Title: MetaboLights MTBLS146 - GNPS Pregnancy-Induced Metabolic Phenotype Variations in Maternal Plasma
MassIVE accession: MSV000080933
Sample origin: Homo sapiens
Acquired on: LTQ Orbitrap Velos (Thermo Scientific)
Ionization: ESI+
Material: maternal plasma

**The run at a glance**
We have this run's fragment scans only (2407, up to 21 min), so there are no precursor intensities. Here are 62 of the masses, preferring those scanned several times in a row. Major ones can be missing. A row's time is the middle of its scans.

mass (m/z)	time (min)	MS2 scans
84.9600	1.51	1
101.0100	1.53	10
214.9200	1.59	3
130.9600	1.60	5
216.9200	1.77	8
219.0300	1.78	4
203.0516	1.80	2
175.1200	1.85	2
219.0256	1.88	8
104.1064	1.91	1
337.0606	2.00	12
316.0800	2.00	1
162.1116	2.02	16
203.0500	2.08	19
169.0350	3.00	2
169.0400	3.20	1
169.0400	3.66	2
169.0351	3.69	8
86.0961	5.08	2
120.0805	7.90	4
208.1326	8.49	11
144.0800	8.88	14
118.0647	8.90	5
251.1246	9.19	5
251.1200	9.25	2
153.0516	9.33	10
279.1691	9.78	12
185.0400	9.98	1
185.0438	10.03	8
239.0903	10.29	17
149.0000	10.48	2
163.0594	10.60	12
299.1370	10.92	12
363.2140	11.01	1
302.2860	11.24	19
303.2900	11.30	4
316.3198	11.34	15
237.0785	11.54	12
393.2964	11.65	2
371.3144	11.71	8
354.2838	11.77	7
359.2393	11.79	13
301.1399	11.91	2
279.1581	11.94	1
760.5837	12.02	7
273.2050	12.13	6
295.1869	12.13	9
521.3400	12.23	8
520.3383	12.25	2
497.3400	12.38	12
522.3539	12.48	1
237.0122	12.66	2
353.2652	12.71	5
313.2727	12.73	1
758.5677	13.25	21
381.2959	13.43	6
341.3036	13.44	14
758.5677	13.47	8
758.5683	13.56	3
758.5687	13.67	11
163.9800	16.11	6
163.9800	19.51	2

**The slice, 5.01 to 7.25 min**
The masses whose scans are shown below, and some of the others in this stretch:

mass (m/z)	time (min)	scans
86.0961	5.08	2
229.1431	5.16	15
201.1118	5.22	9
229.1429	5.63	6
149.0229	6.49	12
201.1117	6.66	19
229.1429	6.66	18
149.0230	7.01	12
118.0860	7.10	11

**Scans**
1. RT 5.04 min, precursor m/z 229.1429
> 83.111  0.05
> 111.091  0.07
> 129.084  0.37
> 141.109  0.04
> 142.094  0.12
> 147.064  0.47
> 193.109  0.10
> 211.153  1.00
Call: Best ion formula, uncertain: C12H21O4+. A better scan would help confirm this. Some main peaks are unassigned, so the spectrum may be mixed.

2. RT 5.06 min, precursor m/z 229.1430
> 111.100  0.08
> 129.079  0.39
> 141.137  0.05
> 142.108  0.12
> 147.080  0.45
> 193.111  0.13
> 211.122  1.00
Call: Best ion formula, uncertain: C12H21O4+. A better scan would help confirm this. Some main peaks are unassigned, so the spectrum may be mixed.

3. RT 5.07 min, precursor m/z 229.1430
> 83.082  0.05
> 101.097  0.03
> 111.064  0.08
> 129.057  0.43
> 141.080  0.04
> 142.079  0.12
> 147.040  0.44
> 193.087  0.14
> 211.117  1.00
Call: Best ion formula, uncertain: C12H21O4+. A better scan would help confirm this. Some main peaks are unassigned, so the spectrum may be mixed.

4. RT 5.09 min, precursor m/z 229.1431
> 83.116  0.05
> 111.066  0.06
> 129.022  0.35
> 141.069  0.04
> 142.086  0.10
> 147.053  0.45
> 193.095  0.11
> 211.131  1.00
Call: Mass differences fit H2O to 211.131. Composition C12H21O4+; not identified further. A better scan would help confirm this. Some main peaks are unassigned, so the spectrum may be mixed.

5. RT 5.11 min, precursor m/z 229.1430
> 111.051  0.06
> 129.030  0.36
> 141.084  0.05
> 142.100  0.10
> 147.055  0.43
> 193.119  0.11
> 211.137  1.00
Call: Ion C12H21O4+, likely [M+H]+ of C12H20O4; structure open. Some main peaks are unassigned, so the spectrum may be mixed.

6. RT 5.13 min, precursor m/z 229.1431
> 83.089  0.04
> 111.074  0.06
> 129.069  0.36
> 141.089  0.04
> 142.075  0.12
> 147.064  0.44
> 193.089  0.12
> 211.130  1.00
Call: Best ion formula, uncertain: C12H21O4+. A better scan would help confirm this.

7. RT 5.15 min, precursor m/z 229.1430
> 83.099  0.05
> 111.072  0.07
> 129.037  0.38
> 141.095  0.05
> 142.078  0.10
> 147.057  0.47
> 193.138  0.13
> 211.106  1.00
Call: Composition C12H21O4+; not identified further. A better scan would help confirm this. Some main peaks are unassigned, so the spectrum may be mixed.

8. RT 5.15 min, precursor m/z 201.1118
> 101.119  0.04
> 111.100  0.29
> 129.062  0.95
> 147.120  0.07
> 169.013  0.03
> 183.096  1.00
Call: Best ion formula, uncertain: C10H17O4+. A better scan would help confirm this. Some main peaks are unassigned, so the spectrum may be mixed.

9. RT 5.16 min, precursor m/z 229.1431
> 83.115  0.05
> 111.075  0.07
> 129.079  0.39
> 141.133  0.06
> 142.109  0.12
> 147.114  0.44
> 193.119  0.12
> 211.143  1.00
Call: Best ion formula, uncertain: C12H21O4+. A better scan would help confirm this. Some main peaks are unassigned, so the spectrum may be mixed.

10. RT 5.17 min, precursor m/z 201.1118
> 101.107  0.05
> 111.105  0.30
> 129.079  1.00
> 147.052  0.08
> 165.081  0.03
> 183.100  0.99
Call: Mass differences fit H2O to 183.100. Best ion formula, uncertain: C10H17O4+. A better scan would help confirm this. Some main peaks are unassigned, so the spectrum may be mixed.

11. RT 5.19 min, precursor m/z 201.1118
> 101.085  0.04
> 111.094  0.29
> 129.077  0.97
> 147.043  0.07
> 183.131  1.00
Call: Best ion formula, uncertain: C10H17O4+. A better scan would help confirm this. Some main peaks are unassigned, so the spectrum may be mixed.

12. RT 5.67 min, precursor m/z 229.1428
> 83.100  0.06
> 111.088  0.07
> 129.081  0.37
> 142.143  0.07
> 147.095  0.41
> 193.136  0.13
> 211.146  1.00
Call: Composition C12H21O4+; not identified further. A better scan would help confirm this. Some main peaks are unassigned, so the spectrum may be mixed.

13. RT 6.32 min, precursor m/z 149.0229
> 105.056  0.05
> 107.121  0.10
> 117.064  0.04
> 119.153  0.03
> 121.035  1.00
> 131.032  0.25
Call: Best ion formula, uncertain: C8H5O3+. A better scan would help confirm this. Some main peaks are unassigned, so the spectrum may be mixed.

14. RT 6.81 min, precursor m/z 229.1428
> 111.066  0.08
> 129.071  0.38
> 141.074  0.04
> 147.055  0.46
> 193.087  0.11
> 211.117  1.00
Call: Composition C12H21O4+; not identified further. A better scan would help confirm this. Some main peaks are unassigned, so the spectrum may be mixed.

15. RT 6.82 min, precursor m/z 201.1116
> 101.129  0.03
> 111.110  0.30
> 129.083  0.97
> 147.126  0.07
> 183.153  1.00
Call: Best ion formula, uncertain: C10H17O4+. A better scan would help confirm this. Some main peaks are unassigned, so the spectrum may be mixed.

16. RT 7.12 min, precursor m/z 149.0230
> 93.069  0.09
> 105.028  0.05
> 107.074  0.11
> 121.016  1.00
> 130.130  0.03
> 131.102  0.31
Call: Best ion formula, uncertain: C8H5O3+. A better scan would help confirm this. Some main peaks are unassigned, so the spectrum may be mixed.

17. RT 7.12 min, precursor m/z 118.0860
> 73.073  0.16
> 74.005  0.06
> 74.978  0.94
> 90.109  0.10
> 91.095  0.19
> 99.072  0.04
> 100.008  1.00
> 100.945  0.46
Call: Best ion formula, uncertain: C5H12NO2+. Some main peaks are unassigned, so the spectrum may be mixed.

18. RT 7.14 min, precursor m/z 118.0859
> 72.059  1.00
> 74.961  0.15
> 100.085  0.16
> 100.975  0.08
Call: Best ion formula, uncertain: C5H12NO2+. Some main peaks are unassigned, so the spectrum may be mixed.

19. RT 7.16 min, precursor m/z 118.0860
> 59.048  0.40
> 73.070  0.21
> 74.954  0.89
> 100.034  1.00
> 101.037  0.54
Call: Best ion formula, uncertain: C5H12NO2+. Some main peaks are unassigned, so the spectrum may be mixed.

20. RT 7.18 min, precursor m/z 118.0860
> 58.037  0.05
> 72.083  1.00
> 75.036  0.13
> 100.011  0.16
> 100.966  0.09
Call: Composition C5H12NO2+; not identified further.

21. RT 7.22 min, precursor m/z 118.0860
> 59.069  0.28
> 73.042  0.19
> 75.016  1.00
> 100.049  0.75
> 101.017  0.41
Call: Best ion formula, uncertain: C5H12NO2+. Some main peaks are unassigned, so the spectrum may be mixed.

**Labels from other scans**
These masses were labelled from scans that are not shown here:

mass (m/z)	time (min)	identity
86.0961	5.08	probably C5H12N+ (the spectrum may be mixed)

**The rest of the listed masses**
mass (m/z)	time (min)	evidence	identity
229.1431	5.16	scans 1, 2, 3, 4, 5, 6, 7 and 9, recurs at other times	probably C12H20O4 [M+H]+ (the spectrum may be mixed) (perhaps background, or a peak's tail)
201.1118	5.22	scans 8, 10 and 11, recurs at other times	tentatively C10H17O4+ (the spectrum may be mixed) (perhaps background, or a peak's tail)
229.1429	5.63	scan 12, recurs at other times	probably C12H21O4+ (the spectrum may be mixed) (perhaps background, or a peak's tail)
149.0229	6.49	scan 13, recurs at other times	tentatively C8H5O3+ (the spectrum may be mixed) (perhaps background, or a peak's tail)
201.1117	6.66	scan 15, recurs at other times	tentatively C10H17O4+ (the spectrum may be mixed) (perhaps background, or a peak's tail)
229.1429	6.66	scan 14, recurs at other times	probably C12H21O4+ (the spectrum may be mixed) (perhaps background, or a peak's tail)
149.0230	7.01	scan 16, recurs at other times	tentatively C8H5O3+ (the spectrum may be mixed) (perhaps background, or a peak's tail)
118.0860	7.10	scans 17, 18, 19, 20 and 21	tentatively C5H12NO2+ (the spectrum may be mixed)